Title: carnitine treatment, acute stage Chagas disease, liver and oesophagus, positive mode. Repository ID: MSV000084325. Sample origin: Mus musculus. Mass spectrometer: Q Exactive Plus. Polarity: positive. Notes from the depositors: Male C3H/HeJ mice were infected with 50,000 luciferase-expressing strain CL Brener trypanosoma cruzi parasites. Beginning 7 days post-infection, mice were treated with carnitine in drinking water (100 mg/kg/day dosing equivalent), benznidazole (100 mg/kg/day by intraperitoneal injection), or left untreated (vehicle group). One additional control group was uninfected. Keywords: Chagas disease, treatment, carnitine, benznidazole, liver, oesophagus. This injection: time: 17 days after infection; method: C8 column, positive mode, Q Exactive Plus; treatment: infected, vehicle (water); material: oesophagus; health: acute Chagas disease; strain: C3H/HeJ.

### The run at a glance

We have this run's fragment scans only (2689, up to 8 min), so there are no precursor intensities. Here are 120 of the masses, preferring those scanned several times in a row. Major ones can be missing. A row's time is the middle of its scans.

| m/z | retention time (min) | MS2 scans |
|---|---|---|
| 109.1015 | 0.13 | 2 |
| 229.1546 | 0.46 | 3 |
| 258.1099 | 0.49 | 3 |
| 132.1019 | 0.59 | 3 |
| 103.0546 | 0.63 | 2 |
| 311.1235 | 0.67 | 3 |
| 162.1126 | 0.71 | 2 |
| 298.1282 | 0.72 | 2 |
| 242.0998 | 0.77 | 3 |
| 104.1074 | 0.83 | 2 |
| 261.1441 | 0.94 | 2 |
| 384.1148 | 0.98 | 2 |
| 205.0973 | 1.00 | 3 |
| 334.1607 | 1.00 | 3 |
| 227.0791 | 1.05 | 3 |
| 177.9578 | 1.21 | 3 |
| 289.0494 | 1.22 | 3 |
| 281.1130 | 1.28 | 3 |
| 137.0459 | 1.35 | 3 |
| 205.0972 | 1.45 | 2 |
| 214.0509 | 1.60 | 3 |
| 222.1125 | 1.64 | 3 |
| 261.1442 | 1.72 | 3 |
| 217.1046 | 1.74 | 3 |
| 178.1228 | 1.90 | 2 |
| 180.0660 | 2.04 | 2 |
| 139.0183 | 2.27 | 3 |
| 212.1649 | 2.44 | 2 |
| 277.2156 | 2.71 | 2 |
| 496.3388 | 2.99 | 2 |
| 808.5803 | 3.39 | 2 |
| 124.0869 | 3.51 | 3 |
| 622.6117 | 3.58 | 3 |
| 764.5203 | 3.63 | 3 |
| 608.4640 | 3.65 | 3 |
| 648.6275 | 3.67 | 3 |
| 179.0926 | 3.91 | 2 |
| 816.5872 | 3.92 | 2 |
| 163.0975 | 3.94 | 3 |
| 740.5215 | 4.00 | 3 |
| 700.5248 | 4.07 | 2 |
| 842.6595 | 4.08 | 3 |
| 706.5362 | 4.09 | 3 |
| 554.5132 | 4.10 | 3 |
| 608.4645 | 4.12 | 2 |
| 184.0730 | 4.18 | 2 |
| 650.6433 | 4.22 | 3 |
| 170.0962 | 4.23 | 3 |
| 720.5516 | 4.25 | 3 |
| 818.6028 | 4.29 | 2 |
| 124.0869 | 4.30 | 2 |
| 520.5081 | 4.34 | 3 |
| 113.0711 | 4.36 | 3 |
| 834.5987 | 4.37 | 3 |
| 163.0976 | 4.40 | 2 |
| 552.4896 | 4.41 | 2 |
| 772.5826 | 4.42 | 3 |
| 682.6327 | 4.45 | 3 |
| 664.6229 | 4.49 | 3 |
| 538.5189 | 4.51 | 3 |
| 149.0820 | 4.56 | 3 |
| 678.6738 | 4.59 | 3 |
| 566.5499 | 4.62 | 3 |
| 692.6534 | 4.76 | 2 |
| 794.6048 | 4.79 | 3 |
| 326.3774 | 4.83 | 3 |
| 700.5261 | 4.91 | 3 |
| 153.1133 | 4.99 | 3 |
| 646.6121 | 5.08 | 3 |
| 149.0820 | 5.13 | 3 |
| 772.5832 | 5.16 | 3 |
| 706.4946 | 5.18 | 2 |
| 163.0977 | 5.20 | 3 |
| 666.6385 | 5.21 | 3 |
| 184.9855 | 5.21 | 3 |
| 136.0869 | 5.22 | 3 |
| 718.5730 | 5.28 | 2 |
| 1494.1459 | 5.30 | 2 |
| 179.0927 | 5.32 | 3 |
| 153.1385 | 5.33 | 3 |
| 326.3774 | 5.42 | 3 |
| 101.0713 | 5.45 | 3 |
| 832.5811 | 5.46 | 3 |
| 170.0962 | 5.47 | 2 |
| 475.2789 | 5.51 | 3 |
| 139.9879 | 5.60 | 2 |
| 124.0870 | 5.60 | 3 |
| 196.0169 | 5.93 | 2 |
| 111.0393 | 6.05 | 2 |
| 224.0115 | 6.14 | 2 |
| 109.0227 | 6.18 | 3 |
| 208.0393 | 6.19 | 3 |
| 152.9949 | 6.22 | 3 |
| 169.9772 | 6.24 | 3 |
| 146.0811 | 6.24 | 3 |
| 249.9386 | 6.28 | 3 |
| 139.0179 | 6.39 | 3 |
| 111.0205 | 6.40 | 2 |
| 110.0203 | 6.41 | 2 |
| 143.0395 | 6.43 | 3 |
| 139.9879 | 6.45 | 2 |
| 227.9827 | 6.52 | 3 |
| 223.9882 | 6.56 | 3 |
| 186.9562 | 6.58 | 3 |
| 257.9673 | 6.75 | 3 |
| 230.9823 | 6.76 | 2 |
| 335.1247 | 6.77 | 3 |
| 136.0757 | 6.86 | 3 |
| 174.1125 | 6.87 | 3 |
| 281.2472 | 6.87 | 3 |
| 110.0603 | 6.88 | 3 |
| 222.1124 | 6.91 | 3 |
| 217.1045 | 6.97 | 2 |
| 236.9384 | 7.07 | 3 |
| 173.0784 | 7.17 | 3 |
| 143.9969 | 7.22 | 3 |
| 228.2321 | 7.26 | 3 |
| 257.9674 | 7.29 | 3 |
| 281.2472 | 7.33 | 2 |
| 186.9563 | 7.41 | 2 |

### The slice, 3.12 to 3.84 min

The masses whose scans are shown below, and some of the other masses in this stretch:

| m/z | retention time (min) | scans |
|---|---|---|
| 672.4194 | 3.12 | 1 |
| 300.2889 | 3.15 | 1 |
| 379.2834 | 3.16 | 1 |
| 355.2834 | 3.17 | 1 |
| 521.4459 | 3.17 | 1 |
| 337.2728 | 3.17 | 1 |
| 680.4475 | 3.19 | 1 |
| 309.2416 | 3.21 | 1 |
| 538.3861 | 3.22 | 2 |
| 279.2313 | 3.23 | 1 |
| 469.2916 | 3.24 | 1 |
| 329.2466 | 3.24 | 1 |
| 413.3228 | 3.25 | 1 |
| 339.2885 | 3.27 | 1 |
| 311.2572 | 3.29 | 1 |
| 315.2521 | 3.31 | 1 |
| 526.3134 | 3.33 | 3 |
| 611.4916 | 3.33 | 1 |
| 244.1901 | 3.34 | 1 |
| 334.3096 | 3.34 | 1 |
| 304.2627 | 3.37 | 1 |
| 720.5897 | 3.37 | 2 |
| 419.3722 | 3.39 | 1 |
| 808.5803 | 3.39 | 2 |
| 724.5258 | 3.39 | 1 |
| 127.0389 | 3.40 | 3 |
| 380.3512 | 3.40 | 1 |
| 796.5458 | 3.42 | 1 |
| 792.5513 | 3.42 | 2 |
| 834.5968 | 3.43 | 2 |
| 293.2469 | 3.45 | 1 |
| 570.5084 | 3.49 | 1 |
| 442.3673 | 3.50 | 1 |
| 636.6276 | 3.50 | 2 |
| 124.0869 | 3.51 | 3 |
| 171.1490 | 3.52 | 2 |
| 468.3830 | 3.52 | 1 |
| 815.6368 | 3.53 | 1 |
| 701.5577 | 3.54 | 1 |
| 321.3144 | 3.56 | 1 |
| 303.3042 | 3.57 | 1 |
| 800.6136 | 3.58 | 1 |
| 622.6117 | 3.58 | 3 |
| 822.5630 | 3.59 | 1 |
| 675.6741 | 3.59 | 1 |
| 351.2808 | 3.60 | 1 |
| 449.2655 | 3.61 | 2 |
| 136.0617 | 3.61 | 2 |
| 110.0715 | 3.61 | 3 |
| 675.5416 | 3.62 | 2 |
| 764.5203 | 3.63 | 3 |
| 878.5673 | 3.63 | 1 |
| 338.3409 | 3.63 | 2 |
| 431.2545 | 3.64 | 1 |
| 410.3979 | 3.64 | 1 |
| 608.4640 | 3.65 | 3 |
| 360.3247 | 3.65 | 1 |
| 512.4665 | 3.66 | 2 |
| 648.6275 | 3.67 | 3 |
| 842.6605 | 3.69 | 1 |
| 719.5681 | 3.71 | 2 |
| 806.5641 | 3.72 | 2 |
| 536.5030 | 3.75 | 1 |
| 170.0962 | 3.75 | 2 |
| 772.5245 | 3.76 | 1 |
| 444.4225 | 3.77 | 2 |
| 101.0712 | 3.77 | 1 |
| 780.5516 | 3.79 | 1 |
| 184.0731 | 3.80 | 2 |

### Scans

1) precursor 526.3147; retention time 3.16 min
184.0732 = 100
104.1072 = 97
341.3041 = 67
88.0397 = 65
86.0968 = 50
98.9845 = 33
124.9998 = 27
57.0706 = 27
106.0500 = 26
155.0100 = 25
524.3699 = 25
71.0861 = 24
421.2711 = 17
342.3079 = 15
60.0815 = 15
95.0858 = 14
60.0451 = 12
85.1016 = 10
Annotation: A weak lead: LPS 18:0, C24H48NO9P, [M+H]+.
Annotated peaks: 57.0706: C4H9+; 60.0451: C2H6NO+; 60.0815: C3H10N+; 71.0861: C5H11+; 85.1016: C6H13+; 86.0968: C5H12N+; 88.0397: C3H6NO2+; 95.0858: C7H11+; 98.9845: H4O4P+; 104.1072: C5H14NO+; 106.0500: C3H8NO3+; 124.9998: C2H6O4P+; 155.0100: C3H8O5P+; 184.0732: C5H15NO4P+; 341.3041: C21H41O3+; 421.2711: C21H42O6P+

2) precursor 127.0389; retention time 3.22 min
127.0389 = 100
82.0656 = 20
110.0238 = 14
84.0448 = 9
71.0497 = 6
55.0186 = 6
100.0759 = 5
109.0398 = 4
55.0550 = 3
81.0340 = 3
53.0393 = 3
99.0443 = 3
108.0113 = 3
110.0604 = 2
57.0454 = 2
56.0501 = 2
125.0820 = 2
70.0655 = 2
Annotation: Neutral losses: CO to 99.0443, CH2O2 to 81.0340, C2H2O3 to 53.0393. By mass alone: 99.0443 C5H7O2+, 81.0340 C5H5O+, 71.0497 C4H7O+, 57.0454 C2H5N2+, 55.0550 C4H7+, 55.0186 C3H3O+, 53.0393 C4H5+.

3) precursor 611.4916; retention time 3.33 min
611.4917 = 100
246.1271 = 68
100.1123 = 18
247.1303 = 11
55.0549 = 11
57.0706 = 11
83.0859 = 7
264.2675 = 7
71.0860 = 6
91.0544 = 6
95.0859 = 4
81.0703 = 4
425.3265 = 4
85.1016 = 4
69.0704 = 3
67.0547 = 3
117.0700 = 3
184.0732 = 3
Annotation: By mass alone: 100.1123 C6H14N+, 95.0859 C7H11+, 91.0544 C7H7+, 85.1016 C6H13+, 83.0859 C6H11+, 81.0703 C6H9+, 71.0860 C5H11+, 57.0706 C4H9+, 55.0549 C4H7+.

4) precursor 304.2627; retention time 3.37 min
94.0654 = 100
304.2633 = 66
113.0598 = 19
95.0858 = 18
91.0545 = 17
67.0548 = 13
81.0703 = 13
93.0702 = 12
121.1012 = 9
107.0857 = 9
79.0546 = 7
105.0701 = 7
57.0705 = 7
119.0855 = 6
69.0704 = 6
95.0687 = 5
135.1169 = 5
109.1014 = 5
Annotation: Likely formula C20H33NO ([M+H]+, ion C20H34NO+).
Annotated peaks: 57.0705: C4H9+; 67.0548: C5H7+; 69.0704: C5H9+; 79.0546: C6H7+; 81.0703: C6H9+; 91.0545: C7H7+; 93.0702: C7H9+; 94.0654: C6H8N+; 95.0858: C7H11+; 105.0701: C8H9+; 107.0857: C8H11+; 109.1014: C8H13+; 119.0855: C9H11+; 121.1012: C9H13+; 135.1169: C10H15+; 304.2633: C20H34NO+ precursor

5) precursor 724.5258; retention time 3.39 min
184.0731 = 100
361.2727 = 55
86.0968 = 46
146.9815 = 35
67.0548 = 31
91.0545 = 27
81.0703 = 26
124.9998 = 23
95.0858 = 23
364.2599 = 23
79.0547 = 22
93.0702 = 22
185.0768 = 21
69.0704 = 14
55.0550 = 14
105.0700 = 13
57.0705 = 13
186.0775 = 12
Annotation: Best ion formula, uncertain: C41H75NO7P+.
Annotated peaks: 55.0550: C4H7+; 57.0705: C4H9+; 67.0548: C5H7+; 69.0704: C5H9+; 79.0547: C6H7+; 81.0703: C6H9+; 86.0968: C5H12N+; 91.0545: C7H7+; 93.0702: C7H9+; 95.0858: C7H11+; 105.0700: C8H9+; 124.9998: C2H6O4P+; 184.0731: C5H15NO4P+; 361.2727: C23H37O3+; 364.2599: C18H39NO4P+

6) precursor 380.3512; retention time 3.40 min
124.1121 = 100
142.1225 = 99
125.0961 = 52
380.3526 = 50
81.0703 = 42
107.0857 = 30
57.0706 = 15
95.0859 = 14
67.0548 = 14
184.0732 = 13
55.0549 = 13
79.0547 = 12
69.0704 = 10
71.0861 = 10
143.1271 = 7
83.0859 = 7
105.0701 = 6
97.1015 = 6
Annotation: Likely formula C24H45NO2 ([M+H]+, ion C24H46NO2+).
Annotated peaks: 55.0549: C4H7+; 57.0706: C4H9+; 67.0548: C5H7+; 69.0704: C5H9+; 71.0861: C5H11+; 79.0547: C6H7+; 81.0703: C6H9+; 83.0859: C6H11+; 95.0859: C7H11+; 97.1015: C7H13+; 105.0701: C8H9+; 107.0857: C8H11+; 124.1121: C8H14N+; 125.0961: C8H13O+; 142.1225: C8H16NO+; 380.3526: C24H46NO2+ precursor

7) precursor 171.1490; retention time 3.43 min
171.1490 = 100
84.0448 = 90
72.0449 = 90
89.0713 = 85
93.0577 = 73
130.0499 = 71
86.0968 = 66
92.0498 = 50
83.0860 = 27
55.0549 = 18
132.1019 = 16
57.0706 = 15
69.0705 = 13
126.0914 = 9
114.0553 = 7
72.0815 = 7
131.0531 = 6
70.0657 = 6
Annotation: Best ion formula, uncertain: C9H19N2O+.
Annotated peaks: 55.0549: C4H7+; 57.0706: C4H9+; 69.0705: C5H9+; 70.0657: C4H8N+; 72.0449: C3H6NO+ (loss of C6H13N); 72.0815: C4H10N+ (loss of C5H9NO); 83.0860: C6H11+ (loss of C3H8N2O); 84.0448: C4H6NO+ (loss of C5H13N); 86.0968: C5H12N+ (loss of C4H7NO); 89.0713: C3H9N2O+ (loss of C6H10); 92.0498: C6H6N+; 93.0577: C6H7N+•; 126.0914: C7H12NO+ (loss of C2H7N); 171.1490: C9H19N2O+ precursor

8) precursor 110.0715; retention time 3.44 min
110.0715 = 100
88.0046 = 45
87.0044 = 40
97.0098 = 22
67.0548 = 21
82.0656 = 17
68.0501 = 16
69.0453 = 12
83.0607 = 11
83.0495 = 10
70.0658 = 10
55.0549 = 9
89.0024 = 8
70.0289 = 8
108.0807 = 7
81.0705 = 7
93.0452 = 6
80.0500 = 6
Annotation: Best ion formula, uncertain: C5H8N3+.

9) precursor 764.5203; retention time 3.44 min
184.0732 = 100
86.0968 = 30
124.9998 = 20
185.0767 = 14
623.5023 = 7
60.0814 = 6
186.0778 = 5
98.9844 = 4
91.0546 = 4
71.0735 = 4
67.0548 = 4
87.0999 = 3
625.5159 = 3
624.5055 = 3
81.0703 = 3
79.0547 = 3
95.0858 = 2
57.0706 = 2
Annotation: Best ion formula, uncertain: C43H75NO8P+.
Annotated peaks: 60.0814: C3H10N+; 86.0968: C5H12N+; 91.0546: C7H7+; 98.9844: H4O4P+; 124.9998: C2H6O4P+; 184.0732: C5H15NO4P+

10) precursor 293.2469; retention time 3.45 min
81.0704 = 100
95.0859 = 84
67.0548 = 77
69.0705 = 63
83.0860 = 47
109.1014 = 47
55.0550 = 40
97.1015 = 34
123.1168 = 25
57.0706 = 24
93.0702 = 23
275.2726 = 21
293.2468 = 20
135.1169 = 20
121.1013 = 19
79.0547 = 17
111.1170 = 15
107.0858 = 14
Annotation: A weak lead: FA 18:3 methyl ester, C19H32O2, [M+H]+.
Annotated peaks: 55.0550: C4H7+; 57.0706: C4H9+; 67.0548: C5H7+; 69.0705: C5H9+; 79.0547: C6H7+; 81.0704: C6H9+; 83.0860: C6H11+; 93.0702: C7H9+; 95.0859: C7H11+; 97.1015: C7H13+; 107.0858: C8H11+; 109.1014: C8H13+; 111.1170: C8H15+; 121.1013: C9H13+; 123.1168: C9H15+; 135.1169: C10H15+; 293.2468: C19H33O2+ precursor

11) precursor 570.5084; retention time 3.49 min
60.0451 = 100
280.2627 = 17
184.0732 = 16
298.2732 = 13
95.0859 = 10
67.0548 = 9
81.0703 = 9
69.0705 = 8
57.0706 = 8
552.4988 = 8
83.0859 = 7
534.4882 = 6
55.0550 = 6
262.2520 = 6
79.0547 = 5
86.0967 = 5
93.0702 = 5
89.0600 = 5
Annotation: Composition C34H68NO5+; not identified further.
Annotated peaks: 55.0550: C4H7+; 57.0706: C4H9+; 60.0451: C2H6NO+; 67.0548: C5H7+; 69.0705: C5H9+; 79.0547: C6H7+; 81.0703: C6H9+; 83.0859: C6H11+; 86.0967: C5H12N+; 93.0702: C7H9+; 95.0859: C7H11+; 262.2520: C18H32N+; 280.2627: C18H34NO+; 298.2732: C18H36NO2+; 534.4882: C34H64NO3+ (loss of 2 H2O); 552.4988: C34H66NO4+ (loss of H2O)

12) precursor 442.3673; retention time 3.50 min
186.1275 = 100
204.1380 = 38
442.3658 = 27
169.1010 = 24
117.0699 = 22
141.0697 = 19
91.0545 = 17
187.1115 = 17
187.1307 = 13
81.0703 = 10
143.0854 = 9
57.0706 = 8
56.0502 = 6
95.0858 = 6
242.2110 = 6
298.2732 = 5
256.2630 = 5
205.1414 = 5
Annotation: Best ion formula, uncertain: C29H48NO2+.
Annotated peaks: 56.0502: C3H6N+; 57.0706: C4H9+; 81.0703: C6H9+; 91.0545: C7H7+; 95.0858: C7H11+; 117.0699: C9H9+; 141.0697: C11H9+; 143.0854: C11H11+; 169.1010: C13H13+; 186.1275: C13H16N+; 187.1115: C13H15O+; 204.1380: C13H18NO+; 242.2110: C14H28NO2+; 256.2630: C16H34NO+; 298.2732: C18H36NO2+; 442.3658: C29H48NO2+ precursor

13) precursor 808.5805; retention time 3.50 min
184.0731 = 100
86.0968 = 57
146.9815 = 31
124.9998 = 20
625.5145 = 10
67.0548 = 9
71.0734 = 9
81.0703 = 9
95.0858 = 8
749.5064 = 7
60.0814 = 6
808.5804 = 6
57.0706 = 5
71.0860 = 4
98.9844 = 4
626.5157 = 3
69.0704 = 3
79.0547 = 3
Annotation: Best ion formula, uncertain: C44H84NNaO8P+. Likely class: Glycerophospholipids.
Annotated peaks: 57.0706: C4H9+; 60.0814: C3H10N+; 67.0548: C5H7+; 81.0703: C6H9+; 86.0968: C5H12N+; 95.0858: C7H11+; 146.9815: C2H5NaO4P+; 749.5064: C41H75NaO8P+ (loss of C3H9N); 808.5804: C44H84NNaO8P+ precursor

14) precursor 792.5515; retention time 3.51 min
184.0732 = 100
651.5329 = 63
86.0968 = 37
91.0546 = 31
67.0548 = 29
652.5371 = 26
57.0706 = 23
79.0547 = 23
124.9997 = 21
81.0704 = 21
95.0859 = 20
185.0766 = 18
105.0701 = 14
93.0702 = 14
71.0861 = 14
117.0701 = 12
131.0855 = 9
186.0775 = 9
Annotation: Best ion formula, uncertain: C45H79NO8P+. Likely class: Glycerophospholipids.
Annotated peaks: 57.0706: C4H9+; 67.0548: C5H7+; 71.0861: C5H11+; 79.0547: C6H7+; 81.0704: C6H9+; 86.0968: C5H12N+; 91.0546: C7H7+; 93.0702: C7H9+; 95.0859: C7H11+; 105.0701: C8H9+; 117.0701: C9H9+; 124.9997: C2H6O4P+; 131.0855: C10H11+; 184.0732: C5H15NO4P+

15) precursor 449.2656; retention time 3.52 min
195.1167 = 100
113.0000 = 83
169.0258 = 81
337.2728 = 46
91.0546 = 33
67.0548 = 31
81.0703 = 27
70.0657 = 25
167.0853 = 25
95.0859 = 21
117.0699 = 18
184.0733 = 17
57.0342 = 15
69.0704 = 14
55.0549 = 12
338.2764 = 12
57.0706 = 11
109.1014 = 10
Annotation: By mass alone: 117.0699 C9H9+, 109.1014 C8H13+, 95.0859 C7H11+, 91.0546 C7H7+, 81.0703 C6H9+, 70.0657 C4H8N+, 69.0704 C5H9+, 67.0548 C5H7+, 57.0706 C4H9+, 57.0342 C3H5O+, 55.0549 C4H7+.

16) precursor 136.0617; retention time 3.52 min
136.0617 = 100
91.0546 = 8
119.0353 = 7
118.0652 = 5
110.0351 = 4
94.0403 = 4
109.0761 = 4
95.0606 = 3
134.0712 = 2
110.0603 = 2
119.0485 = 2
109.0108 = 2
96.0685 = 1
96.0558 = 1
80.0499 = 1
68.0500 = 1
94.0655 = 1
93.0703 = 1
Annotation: Best ion formula, uncertain: C5H6N5+.

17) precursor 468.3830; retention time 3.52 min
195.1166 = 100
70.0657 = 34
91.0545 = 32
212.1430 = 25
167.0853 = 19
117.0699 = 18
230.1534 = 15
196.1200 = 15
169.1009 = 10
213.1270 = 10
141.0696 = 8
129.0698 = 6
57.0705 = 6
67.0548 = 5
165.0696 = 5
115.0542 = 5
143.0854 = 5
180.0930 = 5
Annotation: Best ion formula, uncertain: C31H50NO2+.
Annotated peaks: 57.0705: C4H9+; 67.0548: C5H7+; 70.0657: C4H8N+; 91.0545: C7H7+; 115.0542: C9H7+; 117.0699: C9H9+; 129.0698: C10H9+; 141.0696: C11H9+; 143.0854: C11H11+; 165.0696: C13H9+; 167.0853: C13H11+; 169.1009: C13H13+; 195.1166: C15H15+; 212.1430: C15H18N+; 213.1270: C15H17O+; 230.1534: C15H20NO+

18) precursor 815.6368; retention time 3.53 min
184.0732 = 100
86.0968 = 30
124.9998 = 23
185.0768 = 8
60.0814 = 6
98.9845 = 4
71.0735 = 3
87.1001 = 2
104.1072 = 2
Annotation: By mass alone: 86.0968 C5H12N+, 60.0814 C3H10N+.

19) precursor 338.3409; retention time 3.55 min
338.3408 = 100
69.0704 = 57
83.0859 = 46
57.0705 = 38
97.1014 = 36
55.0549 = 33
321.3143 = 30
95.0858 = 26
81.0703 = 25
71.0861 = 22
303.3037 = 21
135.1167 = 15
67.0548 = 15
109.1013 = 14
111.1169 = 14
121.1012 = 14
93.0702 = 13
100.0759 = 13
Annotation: Composition C22H44NO+; not identified further. Likely class: Fatty Acyls.
Annotated peaks: 55.0549: C4H7+; 57.0705: C4H9+; 67.0548: C5H7+; 69.0704: C5H9+; 71.0861: C5H11+; 81.0703: C6H9+; 83.0859: C6H11+; 93.0702: C7H9+; 95.0858: C7H11+; 97.1014: C7H13+; 100.0759: C5H10NO+; 109.1013: C8H13+; 111.1169: C8H15+; 121.1012: C9H13+; 135.1167: C10H15+; 303.3037: C22H39+ (loss of H2O + NH3); 321.3143: C22H41O+ (loss of NH3); 338.3408: C22H44NO+ precursor

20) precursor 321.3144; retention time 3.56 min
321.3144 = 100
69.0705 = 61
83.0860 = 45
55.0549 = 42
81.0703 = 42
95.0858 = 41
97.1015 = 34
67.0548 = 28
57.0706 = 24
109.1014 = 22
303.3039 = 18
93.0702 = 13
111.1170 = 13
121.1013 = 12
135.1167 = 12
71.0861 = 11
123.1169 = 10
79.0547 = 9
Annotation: Composition C22H41O+; not identified further. Likely class: Fatty Acyls.
Annotated peaks: 55.0549: C4H7+; 57.0706: C4H9+; 67.0548: C5H7+; 69.0705: C5H9+; 71.0861: C5H11+; 79.0547: C6H7+; 81.0703: C6H9+; 83.0860: C6H11+; 93.0702: C7H9+; 95.0858: C7H11+; 97.1015: C7H13+; 109.1014: C8H13+; 111.1170: C8H15+; 121.1013: C9H13+; 123.1169: C9H15+; 135.1167: C10H15+; 303.3039: C22H39+ (loss of H2O); 321.3144: C22H41O+ precursor

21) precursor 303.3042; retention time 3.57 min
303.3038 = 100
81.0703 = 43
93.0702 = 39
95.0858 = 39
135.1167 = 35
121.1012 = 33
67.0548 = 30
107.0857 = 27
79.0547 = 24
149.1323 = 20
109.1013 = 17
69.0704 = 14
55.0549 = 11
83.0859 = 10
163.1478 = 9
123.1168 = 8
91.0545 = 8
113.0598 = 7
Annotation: Composition C22H39+; not identified further. May be an in-source fragment.
Annotated peaks: 55.0549: C4H7+; 67.0548: C5H7+; 69.0704: C5H9+; 79.0547: C6H7+; 81.0703: C6H9+; 83.0859: C6H11+; 91.0545: C7H7+; 93.0702: C7H9+; 95.0858: C7H11+; 107.0857: C8H11+; 109.1013: C8H13+; 121.1012: C9H13+; 123.1168: C9H15+; 135.1167: C10H15+; 149.1323: C11H17+; 163.1478: C12H19+; 303.3038: C22H39+ precursor

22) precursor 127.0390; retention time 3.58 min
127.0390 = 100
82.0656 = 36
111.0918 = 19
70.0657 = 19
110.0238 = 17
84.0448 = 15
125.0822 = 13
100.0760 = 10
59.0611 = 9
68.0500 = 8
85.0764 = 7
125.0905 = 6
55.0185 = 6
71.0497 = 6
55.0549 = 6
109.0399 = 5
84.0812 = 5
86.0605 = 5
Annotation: By mass alone: 71.0497 C4H7O+, 55.0549 C4H7+, 55.0185 C3H3O+.

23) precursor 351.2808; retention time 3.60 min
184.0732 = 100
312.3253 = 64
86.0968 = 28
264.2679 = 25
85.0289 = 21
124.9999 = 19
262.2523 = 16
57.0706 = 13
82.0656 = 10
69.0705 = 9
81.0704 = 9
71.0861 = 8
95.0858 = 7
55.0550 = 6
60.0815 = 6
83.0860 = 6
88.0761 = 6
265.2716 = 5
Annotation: By mass alone: 95.0858 C7H11+, 88.0761 C4H10NO+, 86.0968 C5H12N+, 85.0289 C4H5O2+, 83.0860 C6H11+, 82.0656 C5H8N+, 81.0704 C6H9+, 71.0861 C5H11+, 69.0705 C5H9+, 60.0815 C3H10N+, 57.0706 C4H9+, 55.0550 C4H7+.

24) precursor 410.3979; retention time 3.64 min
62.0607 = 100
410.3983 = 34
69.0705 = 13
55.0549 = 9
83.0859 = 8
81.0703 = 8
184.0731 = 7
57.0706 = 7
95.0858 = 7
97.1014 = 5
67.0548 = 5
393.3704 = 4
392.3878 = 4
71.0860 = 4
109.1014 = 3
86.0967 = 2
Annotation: N-acylethanolamine; NAE 24:1; C26H51NO2; [M+H]+. The chain is known only by its carbons and double bonds.
Annotated peaks: 55.0549: C4H7+; 57.0706: C4H9+; 62.0607: C2H8NO+; 67.0548: C5H7+; 69.0705: C5H9+; 71.0860: C5H11+; 81.0703: C6H9+; 83.0859: C6H11+; 95.0858: C7H11+; 97.1014: C7H13+; 392.3878: C26H50NO+ (loss of H2O); 410.3983: C26H52NO2+ precursor

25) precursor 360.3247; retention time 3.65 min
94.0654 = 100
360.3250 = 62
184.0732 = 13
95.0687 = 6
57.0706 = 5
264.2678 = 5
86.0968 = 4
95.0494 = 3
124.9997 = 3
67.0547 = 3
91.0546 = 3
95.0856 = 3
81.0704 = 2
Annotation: Likely formula C24H41NO ([M+H]+, ion C24H42NO+).
Annotated peaks: 57.0706: C4H9+; 94.0654: C6H8N+; 264.2678: C18H34N+ (loss of C6H8O); 360.3250: C24H42NO+ precursor
Possible structures for C24H41NO [M+H]+ (probability): 33% N-phenyloctadecanamide, CCCCCCCCCCCCCCCCCC(=O)Nc1ccccc1; 67% other

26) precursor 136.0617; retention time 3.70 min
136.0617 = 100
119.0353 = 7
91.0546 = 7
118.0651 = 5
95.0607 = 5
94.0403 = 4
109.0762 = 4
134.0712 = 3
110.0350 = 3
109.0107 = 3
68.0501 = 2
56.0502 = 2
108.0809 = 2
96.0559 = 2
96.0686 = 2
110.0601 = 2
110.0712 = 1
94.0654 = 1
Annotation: Composition C5H6N5+; not identified further.

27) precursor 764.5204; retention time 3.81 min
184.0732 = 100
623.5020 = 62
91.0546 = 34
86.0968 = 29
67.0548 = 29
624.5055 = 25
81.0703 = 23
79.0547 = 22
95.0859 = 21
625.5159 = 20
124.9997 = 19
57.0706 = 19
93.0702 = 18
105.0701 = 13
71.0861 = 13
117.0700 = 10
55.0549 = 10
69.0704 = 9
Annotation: Best ion formula, uncertain: C43H75NO8P+. Likely class: Glycerophospholipids.
Annotated peaks: 55.0549: C4H7+; 57.0706: C4H9+; 67.0548: C5H7+; 69.0704: C5H9+; 71.0861: C5H11+; 79.0547: C6H7+; 81.0703: C6H9+; 86.0968: C5H12N+; 91.0546: C7H7+; 93.0702: C7H9+; 95.0859: C7H11+; 105.0701: C8H9+; 117.0700: C9H9+; 124.9997: C2H6O4P+; 184.0732: C5H15NO4P+

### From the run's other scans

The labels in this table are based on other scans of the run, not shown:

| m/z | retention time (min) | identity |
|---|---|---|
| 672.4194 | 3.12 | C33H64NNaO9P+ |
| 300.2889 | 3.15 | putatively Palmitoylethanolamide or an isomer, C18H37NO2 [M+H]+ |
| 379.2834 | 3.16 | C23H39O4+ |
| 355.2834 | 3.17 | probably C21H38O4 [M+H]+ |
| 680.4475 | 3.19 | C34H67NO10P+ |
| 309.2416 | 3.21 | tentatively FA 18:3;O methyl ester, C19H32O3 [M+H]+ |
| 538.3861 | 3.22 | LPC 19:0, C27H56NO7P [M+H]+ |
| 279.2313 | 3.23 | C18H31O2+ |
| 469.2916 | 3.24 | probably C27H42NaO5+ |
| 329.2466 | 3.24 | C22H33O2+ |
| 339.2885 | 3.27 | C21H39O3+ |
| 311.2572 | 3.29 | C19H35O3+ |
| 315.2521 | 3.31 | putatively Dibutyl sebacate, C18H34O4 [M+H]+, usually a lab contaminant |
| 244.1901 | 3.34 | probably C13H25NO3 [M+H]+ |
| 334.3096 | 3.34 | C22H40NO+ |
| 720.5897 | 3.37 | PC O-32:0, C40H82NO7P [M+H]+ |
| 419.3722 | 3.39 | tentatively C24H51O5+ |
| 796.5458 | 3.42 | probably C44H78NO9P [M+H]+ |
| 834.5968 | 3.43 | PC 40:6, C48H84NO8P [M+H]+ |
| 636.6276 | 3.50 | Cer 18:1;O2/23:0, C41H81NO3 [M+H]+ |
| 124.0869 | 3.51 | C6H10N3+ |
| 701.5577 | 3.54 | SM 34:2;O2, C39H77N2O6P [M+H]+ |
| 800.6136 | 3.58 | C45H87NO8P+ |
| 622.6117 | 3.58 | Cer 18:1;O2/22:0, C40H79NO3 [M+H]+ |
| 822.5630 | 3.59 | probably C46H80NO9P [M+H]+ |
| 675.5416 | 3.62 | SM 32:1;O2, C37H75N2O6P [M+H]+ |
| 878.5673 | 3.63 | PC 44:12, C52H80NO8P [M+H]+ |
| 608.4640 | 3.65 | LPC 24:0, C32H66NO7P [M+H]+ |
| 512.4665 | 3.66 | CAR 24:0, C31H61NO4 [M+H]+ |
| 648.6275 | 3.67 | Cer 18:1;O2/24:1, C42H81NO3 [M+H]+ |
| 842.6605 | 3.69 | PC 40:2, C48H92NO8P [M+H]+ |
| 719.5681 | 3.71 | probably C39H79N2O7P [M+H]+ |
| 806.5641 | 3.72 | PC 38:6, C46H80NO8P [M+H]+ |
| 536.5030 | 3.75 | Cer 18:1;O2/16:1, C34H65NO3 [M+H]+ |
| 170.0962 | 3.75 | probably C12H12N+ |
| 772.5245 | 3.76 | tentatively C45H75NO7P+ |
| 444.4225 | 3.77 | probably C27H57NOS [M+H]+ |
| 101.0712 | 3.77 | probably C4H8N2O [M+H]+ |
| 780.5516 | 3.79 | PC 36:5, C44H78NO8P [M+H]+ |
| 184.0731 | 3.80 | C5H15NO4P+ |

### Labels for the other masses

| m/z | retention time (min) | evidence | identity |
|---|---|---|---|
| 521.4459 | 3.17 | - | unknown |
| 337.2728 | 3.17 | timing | probably [M+H-H2O]+ of the molecule that gives 355.2834 (C21H38O4) |
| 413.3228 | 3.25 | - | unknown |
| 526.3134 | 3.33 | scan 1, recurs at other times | tentatively LPS 18:0, C24H48NO9P [M+H]+ (perhaps background, or a peak's tail) |
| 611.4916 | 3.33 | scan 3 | unknown |
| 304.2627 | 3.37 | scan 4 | probably C20H33NO [M+H]+ |
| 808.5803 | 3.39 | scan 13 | tentatively C44H84NNaO8P+ |
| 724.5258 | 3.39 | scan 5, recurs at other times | tentatively C41H75NO7P+ (perhaps background, or a peak's tail) |
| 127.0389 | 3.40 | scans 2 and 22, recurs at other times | unknown (perhaps background, or a peak's tail) |
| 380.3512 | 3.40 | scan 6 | probably C24H45NO2 [M+H]+ |
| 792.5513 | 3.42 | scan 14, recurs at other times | tentatively C45H79NO8P+ (perhaps background, or a peak's tail) |
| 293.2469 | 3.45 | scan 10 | tentatively FA 18:3 methyl ester, C19H32O2 [M+H]+ |
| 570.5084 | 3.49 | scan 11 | C34H68NO5+ |
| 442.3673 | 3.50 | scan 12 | tentatively C29H48NO2+ |
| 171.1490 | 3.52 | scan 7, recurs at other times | tentatively C9H19N2O+ (perhaps background, or a peak's tail) |
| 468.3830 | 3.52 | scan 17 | tentatively C31H50NO2+ |
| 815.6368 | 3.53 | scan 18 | unknown |
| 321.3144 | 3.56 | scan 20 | C22H41O+ |
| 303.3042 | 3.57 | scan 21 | C22H39+ |
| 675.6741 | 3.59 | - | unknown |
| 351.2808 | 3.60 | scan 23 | unknown |
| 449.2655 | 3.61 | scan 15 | unknown |
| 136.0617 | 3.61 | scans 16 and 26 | tentatively C5H6N5+ |
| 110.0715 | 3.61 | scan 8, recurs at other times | tentatively C5H8N3+ (perhaps background, or a peak's tail) |
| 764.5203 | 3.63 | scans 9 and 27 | tentatively C43H75NO8P+ |
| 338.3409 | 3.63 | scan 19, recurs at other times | C22H44NO+ (perhaps background, or a peak's tail) |
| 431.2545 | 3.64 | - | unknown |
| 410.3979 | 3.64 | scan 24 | NAE 24:1, C26H51NO2 [M+H]+ |
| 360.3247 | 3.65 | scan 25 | probably C24H41NO [M+H]+ |

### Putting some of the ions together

- At 3.17 min, 2 masses probably come from one molecule, C21H38O4: 355.2834 [M+H]+ and 337.2728 [M+H-H2O]+.